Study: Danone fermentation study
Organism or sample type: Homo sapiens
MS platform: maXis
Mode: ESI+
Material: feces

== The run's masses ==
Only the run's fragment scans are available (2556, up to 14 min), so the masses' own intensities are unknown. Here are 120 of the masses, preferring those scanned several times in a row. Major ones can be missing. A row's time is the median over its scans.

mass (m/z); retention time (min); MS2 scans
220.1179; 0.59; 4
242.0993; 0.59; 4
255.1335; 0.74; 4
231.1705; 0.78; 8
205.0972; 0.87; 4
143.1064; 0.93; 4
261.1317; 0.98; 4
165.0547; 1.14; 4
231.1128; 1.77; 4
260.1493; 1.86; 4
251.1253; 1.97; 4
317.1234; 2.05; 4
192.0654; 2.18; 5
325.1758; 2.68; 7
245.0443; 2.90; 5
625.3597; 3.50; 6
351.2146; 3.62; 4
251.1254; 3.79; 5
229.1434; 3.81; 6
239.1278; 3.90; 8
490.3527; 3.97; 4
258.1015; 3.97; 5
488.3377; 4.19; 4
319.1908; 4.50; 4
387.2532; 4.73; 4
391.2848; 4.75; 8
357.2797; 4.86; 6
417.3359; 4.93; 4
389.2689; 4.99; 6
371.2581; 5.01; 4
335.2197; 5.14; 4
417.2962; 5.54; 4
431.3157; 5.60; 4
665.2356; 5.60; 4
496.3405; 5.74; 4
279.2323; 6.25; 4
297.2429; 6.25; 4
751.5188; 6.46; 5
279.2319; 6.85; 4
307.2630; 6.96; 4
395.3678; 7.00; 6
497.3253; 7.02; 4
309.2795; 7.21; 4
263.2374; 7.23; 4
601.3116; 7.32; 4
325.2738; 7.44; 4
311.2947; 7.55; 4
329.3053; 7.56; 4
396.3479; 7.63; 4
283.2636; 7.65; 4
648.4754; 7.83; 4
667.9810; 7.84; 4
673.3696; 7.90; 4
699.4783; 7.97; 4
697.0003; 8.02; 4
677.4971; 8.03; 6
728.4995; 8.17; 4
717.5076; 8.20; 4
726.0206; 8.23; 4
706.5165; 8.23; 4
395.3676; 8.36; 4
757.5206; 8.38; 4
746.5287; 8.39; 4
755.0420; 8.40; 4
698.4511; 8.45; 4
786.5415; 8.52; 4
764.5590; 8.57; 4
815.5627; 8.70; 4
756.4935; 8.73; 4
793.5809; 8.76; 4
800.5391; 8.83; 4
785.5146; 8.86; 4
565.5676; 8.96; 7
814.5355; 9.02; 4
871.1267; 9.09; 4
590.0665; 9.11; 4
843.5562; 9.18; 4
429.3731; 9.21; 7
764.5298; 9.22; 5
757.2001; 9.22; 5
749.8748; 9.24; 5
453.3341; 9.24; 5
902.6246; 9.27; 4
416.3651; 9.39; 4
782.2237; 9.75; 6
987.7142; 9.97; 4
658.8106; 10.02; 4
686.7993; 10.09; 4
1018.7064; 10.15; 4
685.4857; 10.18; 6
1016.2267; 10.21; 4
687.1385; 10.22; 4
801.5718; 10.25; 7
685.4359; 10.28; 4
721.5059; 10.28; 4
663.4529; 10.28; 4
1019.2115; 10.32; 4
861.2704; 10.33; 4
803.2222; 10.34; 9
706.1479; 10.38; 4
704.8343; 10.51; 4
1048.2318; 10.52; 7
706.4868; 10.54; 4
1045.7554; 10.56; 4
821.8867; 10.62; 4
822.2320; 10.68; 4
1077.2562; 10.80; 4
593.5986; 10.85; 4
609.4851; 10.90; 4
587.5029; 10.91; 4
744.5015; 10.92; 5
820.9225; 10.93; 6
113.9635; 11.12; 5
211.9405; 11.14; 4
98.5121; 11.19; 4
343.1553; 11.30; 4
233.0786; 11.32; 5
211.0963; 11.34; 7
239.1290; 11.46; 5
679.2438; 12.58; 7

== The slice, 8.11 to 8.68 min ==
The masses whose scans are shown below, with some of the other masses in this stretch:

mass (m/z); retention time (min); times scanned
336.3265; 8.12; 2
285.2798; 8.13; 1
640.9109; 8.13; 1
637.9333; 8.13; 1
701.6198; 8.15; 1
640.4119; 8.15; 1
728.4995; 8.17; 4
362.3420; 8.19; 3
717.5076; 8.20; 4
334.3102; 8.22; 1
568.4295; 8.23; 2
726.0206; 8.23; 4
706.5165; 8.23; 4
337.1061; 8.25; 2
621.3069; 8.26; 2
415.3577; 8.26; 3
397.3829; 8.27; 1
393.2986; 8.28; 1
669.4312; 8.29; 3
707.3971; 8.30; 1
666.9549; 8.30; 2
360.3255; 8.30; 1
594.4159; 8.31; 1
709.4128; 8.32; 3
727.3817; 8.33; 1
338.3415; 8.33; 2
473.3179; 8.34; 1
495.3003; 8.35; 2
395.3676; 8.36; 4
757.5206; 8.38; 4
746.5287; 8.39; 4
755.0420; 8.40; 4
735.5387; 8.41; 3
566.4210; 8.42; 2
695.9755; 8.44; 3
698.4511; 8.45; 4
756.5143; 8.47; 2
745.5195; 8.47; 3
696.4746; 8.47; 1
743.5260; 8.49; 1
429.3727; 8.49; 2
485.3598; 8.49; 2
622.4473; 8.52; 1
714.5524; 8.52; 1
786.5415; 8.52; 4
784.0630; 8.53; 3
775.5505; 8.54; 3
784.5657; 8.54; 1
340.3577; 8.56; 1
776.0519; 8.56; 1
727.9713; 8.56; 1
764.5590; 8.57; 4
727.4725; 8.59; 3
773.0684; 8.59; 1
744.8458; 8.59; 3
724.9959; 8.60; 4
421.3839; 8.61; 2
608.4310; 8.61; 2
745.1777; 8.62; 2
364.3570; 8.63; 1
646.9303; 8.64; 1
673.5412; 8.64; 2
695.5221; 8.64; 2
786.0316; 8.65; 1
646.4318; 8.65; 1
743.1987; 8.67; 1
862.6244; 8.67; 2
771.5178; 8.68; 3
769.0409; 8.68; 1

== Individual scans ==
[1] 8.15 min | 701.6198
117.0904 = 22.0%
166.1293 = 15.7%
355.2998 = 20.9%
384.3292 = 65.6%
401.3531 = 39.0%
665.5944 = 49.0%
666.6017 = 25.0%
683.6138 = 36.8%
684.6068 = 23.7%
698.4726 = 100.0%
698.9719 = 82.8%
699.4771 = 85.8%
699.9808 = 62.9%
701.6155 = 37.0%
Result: Ion formula probably C44H81N2O4+. This scan alone may not settle the call.

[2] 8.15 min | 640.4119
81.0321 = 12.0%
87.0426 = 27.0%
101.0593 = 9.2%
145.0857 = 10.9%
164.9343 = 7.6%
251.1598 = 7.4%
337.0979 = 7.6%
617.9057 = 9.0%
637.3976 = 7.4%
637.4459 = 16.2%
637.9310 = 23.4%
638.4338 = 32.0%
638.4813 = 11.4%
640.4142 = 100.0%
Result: Low-mass fragments fit 145.0857 C7H13O3+.

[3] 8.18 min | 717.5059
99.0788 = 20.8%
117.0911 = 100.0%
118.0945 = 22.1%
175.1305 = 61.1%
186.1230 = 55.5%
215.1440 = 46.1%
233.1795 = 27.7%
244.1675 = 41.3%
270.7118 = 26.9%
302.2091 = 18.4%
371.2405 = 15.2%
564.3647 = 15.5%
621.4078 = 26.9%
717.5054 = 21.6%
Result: Low-mass fragments fit 117.0911 C6H13O2+.

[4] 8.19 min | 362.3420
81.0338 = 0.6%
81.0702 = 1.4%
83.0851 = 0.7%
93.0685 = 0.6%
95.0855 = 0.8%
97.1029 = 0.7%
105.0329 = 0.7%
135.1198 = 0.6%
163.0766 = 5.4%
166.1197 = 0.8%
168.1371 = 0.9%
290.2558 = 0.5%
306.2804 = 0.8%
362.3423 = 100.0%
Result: Ion formula probably C24H44NO+.

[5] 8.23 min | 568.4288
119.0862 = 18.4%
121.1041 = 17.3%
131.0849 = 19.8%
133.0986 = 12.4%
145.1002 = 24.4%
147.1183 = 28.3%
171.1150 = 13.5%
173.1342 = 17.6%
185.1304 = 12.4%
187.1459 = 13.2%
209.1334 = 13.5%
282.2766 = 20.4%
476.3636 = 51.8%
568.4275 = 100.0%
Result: Low-mass fragments fit 131.0849 C10H11+.

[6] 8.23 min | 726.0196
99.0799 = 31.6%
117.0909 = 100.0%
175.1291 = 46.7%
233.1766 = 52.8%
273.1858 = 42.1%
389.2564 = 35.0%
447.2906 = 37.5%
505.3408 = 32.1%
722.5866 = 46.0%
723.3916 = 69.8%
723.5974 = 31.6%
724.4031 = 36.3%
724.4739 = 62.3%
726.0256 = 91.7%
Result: Low-mass fragments fit 117.0909 C6H13O2+.

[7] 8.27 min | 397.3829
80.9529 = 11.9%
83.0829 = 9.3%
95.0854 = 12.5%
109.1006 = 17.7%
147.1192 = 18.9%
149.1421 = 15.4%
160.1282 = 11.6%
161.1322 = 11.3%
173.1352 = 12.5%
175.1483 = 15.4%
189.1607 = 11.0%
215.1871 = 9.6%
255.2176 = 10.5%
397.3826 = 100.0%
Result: Ion formula probably C29H49+.

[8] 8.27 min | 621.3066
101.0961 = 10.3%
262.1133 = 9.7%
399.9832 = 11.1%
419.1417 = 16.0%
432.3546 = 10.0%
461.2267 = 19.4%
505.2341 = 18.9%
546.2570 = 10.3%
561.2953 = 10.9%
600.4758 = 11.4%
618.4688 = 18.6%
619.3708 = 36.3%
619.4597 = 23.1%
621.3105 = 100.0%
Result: Low-mass fragments fit 101.0961 C6H13O+.

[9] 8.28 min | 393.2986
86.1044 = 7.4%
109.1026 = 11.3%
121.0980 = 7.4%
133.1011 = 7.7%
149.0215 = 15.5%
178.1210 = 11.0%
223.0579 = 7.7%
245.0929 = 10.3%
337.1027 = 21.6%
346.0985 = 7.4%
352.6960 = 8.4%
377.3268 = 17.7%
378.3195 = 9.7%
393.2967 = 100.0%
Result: Low-mass fragments fit 133.1011 C10H13+.

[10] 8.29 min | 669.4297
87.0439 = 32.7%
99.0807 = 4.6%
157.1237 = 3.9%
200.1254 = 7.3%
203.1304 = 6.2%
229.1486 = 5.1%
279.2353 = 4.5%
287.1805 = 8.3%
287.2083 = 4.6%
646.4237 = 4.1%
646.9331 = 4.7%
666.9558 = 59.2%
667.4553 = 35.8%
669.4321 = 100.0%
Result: Low-mass fragments fit 99.0807 C6H11O+, 87.0439 C4H7O2+.

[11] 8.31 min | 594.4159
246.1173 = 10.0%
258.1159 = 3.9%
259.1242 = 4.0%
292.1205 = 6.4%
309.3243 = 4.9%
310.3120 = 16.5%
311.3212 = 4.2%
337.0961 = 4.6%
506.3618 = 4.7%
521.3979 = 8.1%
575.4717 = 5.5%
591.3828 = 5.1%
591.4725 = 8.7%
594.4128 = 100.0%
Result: Ion formula probably C30H61NO8P+. This scan alone may not settle the call.

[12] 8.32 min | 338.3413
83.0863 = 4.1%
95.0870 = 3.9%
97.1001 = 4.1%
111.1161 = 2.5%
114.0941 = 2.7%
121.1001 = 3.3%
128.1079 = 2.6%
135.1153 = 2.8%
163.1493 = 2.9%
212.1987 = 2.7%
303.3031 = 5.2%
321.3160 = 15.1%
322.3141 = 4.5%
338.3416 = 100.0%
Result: The ion is C22H44NO+. This scan alone may not settle the call.

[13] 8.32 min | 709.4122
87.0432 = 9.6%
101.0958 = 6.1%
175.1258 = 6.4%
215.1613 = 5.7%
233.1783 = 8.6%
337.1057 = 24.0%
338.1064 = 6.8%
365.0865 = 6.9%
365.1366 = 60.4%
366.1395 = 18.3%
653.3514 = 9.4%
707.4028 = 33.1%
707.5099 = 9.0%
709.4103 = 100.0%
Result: Neutral losses: C4H8 to 653.3514.

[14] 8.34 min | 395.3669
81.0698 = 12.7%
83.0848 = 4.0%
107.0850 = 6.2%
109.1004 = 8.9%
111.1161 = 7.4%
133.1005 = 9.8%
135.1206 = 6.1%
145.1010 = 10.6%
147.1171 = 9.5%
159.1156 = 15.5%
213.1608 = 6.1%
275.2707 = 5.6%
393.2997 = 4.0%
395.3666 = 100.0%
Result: Ion formula probably C29H47+. Estimated probability 0.88.
Peaks:
  m/z 395.3666 C29H47+ (precursor)
  m/z 147.1171 C11H15+
  m/z 145.1010 C11H13+
  m/z 133.1005 C10H13+
  m/z 111.1161 C8H15+
  m/z 109.1004 C8H13+
  m/z 107.0850 C8H11+
  m/z 83.0848 C6H11+
  m/z 81.0698 C6H9+
Ranked candidates:
  19% Ikshusterol, CCC(CCC(C)C1CCC2C3C(O)C=C4CC(O)CCC4(C)C3CCC12C)C(C)C as [M+H-2H2O]+
  4% Stigmast-4-ene-3,6-diol, CCC(CCC(C)C1CCC2C3CC(O)C4=CC(O)CCC4(C)C3CCC12C)C(C)C as [M+H-2H2O]+
  4% CCC(CCC(C)C1CCC2C3C=CC4=CC=CCC4(C)C3CCC12C)C(C)C as [M+H]+
  73% something else

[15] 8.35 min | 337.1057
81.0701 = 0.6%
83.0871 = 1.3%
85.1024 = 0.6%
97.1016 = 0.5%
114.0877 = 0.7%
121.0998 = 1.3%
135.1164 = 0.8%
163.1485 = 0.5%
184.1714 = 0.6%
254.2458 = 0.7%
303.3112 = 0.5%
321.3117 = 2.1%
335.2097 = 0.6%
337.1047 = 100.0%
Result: Ion formula probably C18H18NaO5+. This scan alone may not settle the call.

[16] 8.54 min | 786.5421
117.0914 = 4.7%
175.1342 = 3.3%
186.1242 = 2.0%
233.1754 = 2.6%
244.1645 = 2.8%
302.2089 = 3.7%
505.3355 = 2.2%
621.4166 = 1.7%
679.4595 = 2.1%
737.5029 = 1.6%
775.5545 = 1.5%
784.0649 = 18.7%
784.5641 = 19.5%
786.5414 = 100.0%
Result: Ion formula probably C46H77NO7P+. This scan alone may not settle the call.

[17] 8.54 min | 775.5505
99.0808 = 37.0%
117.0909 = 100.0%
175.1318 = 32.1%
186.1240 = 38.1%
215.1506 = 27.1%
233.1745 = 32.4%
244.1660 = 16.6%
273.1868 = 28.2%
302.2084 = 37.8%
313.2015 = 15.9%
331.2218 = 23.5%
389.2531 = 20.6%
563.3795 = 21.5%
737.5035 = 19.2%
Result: Low-mass fragments fit 117.0909 C6H13O2+, 99.0808 C6H11O+.

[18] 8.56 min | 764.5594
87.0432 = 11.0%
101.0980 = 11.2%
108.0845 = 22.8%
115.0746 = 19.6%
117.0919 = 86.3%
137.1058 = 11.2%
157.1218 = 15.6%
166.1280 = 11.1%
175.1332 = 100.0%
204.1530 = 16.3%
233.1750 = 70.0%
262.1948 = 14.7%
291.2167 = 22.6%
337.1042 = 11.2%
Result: A weak lead: PC 36:4, C44H80NO8P, [M+H-H2O]+. This scan alone may not settle the call. Estimated probability 0.68.
Peaks:
  m/z 233.1750 C12H25O4+
  m/z 175.1332 C9H19O3+
  m/z 157.1218 C9H17O2+
  m/z 117.0919 C6H13O2+
  m/z 115.0746 C6H11O2+
  m/z 87.0432 C4H7O2+

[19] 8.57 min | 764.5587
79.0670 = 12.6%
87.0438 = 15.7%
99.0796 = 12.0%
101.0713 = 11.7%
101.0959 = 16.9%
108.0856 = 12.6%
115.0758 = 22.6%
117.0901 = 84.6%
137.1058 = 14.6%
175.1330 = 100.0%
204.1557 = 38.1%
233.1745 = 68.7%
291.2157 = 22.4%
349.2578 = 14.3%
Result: A weak lead: PC 36:4, C44H80NO8P, [M+H-H2O]+. This scan alone may not settle the call. Estimated probability 0.68.
Peaks:
  m/z 233.1745 C12H25O4+
  m/z 175.1330 C9H19O3+
  m/z 117.0901 C6H13O2+
  m/z 115.0758 C6H11O2+
  m/z 101.0959 C6H13O+
  m/z 99.0796 C6H11O+
  m/z 87.0438 C4H7O2+

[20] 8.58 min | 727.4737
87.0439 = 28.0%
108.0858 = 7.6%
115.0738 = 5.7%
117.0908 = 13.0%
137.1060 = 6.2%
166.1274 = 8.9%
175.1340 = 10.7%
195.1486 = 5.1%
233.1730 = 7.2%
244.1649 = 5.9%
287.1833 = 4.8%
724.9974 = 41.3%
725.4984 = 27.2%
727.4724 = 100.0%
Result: Low-mass fragments fit 117.0908 C6H13O2+, 87.0439 C4H7O2+.

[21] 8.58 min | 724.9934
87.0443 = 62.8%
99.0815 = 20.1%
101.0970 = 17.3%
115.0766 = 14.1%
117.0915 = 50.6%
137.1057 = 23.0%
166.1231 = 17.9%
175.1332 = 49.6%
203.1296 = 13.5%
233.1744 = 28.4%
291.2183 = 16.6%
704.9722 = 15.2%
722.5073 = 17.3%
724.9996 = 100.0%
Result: Low-mass fragments fit 166.1231 C10H16NO+, 117.0915 C6H13O2+, 87.0443 C4H7O2+.

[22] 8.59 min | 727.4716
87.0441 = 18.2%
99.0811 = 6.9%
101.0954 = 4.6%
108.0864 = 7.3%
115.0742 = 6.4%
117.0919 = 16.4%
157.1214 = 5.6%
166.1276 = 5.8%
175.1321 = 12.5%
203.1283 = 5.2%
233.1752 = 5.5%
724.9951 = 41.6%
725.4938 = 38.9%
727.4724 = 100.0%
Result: Low-mass fragments fit 99.0811 C6H11O+, 87.0441 C4H7O2+.

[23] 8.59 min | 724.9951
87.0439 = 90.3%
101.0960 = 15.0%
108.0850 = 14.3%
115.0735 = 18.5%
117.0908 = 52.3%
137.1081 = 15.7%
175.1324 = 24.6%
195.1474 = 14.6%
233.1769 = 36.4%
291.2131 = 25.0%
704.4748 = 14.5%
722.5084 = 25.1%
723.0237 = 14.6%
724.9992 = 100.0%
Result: Low-mass fragments fit 117.0908 C6H13O2+, 101.0960 C6H13O+, 87.0439 C4H7O2+.

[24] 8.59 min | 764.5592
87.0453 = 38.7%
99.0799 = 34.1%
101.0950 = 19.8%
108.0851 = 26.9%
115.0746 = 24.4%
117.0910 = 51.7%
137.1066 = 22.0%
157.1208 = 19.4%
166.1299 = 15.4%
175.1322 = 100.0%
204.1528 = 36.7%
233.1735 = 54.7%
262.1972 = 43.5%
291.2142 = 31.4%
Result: Ion formula probably C44H79NO7P+. This scan alone may not settle the call.

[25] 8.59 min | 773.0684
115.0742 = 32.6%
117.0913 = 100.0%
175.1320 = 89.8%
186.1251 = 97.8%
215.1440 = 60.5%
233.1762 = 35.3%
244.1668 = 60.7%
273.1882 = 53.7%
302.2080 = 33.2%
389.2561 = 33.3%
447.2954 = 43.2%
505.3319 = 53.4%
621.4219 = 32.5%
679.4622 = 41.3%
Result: Low-mass fragments fit 117.0913 C6H13O2+.

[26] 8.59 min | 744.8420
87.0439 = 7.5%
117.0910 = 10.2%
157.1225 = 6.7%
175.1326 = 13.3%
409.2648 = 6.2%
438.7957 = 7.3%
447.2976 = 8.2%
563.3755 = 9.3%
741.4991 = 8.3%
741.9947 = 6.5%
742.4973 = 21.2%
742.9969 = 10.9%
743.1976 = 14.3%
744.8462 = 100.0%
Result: Low-mass fragments fit 157.1225 C9H17O2+, 117.0910 C6H13O2+, 87.0439 C4H7O2+.

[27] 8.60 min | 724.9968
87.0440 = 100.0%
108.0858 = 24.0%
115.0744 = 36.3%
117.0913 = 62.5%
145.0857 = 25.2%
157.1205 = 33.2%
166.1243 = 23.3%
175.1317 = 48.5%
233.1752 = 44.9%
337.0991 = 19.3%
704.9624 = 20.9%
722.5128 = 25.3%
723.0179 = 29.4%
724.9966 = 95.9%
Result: Low-mass fragments fit 145.0857 C7H13O3+, 117.0913 C6H13O2+, 87.0440 C4H7O2+.

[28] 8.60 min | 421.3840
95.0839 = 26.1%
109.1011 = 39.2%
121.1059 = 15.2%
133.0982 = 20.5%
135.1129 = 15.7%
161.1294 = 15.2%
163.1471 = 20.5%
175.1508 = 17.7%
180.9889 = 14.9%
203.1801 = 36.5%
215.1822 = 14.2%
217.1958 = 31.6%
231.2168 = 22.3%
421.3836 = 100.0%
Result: Low-mass fragments fit 135.1129 C5H15N2O2+, 109.1011 C8H13+. Candidate ion formulas, none certain: C31H49+, score 0.30.

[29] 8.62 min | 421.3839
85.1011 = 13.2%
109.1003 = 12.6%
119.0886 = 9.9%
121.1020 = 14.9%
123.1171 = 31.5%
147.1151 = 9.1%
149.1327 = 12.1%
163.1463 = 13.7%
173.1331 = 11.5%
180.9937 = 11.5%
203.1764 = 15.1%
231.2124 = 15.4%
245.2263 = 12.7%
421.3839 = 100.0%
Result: Low-mass fragments fit 173.1331 C13H17+, 149.1327 C11H17+, 123.1171 C9H15+, 109.1003 C8H13+, 85.1011 C6H13+.

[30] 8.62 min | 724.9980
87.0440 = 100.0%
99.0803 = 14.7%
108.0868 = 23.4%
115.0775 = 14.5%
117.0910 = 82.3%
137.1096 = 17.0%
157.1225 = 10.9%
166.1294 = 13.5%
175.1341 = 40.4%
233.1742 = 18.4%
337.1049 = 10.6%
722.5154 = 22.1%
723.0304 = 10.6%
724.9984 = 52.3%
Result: Low-mass fragments fit 157.1225 C9H17O2+, 117.0910 C6H13O2+, 99.0803 C6H11O+, 87.0440 C4H7O2+.

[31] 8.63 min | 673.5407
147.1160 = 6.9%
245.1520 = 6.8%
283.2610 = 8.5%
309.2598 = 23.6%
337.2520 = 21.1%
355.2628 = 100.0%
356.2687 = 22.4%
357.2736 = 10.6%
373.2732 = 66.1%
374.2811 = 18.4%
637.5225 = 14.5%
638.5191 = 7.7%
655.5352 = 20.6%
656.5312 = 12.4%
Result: The ion is C42H73O6+. This scan alone may not settle the call. Estimated probability 0.96.
Peaks:
  m/z 374.2811 C24H38O3+•
  m/z 373.2732 C24H37O3+
  m/z 355.2628 C24H35O2+
  m/z 337.2520 C24H33O+
  m/z 147.1160 C11H15+

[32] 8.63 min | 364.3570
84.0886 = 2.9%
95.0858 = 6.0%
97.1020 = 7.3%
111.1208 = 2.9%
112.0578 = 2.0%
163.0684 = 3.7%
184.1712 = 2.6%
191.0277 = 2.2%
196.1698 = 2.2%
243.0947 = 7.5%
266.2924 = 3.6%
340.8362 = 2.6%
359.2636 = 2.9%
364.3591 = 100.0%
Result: Ion formula probably C24H46NO+. This scan alone may not settle the call.

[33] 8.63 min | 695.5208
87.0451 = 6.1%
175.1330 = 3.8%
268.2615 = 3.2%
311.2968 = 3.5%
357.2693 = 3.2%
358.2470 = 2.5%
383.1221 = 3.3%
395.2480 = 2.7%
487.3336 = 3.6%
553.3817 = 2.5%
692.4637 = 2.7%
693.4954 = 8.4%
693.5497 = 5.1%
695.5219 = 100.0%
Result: The ion is C42H72NaO6+. Another ion of the same compound would help confirm this.

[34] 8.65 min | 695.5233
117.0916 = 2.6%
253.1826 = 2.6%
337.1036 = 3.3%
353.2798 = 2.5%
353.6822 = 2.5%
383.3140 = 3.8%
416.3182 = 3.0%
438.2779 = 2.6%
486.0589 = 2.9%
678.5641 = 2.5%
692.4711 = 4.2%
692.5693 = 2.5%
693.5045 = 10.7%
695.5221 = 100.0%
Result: The ion is C42H72NaO6+. Another ion of the same compound would help confirm this.

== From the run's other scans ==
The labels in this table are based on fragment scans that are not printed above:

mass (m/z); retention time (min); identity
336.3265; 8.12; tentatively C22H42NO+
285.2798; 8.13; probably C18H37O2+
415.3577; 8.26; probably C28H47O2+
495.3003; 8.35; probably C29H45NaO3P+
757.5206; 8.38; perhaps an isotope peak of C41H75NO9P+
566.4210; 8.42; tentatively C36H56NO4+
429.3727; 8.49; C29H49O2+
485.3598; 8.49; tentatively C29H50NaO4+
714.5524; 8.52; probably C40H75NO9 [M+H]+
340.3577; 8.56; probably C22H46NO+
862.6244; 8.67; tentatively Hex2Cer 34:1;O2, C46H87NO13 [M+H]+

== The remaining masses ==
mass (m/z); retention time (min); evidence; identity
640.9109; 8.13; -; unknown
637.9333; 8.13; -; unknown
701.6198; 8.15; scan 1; tentatively C44H81N2O4+
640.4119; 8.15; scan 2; unknown
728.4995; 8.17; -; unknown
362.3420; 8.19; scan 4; tentatively C24H44NO+
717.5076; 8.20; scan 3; unknown
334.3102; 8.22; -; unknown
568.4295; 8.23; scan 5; unknown
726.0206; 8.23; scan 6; unknown
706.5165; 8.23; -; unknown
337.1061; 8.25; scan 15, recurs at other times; tentatively C18H18NaO5+ (perhaps background, or a peak's tail)
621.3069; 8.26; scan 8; unknown
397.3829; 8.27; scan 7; tentatively C29H49+
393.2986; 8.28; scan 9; unknown
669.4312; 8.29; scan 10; unknown
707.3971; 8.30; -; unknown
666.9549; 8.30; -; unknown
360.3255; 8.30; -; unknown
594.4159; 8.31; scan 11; tentatively C30H61NO8P+
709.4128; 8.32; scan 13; unknown
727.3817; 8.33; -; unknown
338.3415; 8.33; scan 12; probably C22H44NO+
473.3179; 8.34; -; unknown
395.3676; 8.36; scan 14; tentatively C29H47+
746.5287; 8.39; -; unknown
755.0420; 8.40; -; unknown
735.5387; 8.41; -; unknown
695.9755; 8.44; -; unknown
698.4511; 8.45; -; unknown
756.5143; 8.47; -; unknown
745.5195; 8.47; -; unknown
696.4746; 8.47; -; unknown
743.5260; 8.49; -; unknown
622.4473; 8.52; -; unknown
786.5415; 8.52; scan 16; tentatively C46H77NO7P+
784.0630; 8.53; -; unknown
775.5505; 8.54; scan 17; unknown
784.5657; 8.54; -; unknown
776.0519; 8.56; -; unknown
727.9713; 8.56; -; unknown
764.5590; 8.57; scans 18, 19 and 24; tentatively PC 36:4, C44H80NO8P [M+H-H2O]+
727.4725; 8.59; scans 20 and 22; unknown
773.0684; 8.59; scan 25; unknown
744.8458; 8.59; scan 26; unknown
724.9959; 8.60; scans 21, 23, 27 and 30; unknown
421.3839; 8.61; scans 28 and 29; unknown
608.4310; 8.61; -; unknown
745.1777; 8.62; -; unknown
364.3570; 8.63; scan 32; tentatively C24H46NO+
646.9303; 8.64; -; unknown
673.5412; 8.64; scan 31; probably C42H73O6+
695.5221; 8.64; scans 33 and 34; probably C42H72NaO6+
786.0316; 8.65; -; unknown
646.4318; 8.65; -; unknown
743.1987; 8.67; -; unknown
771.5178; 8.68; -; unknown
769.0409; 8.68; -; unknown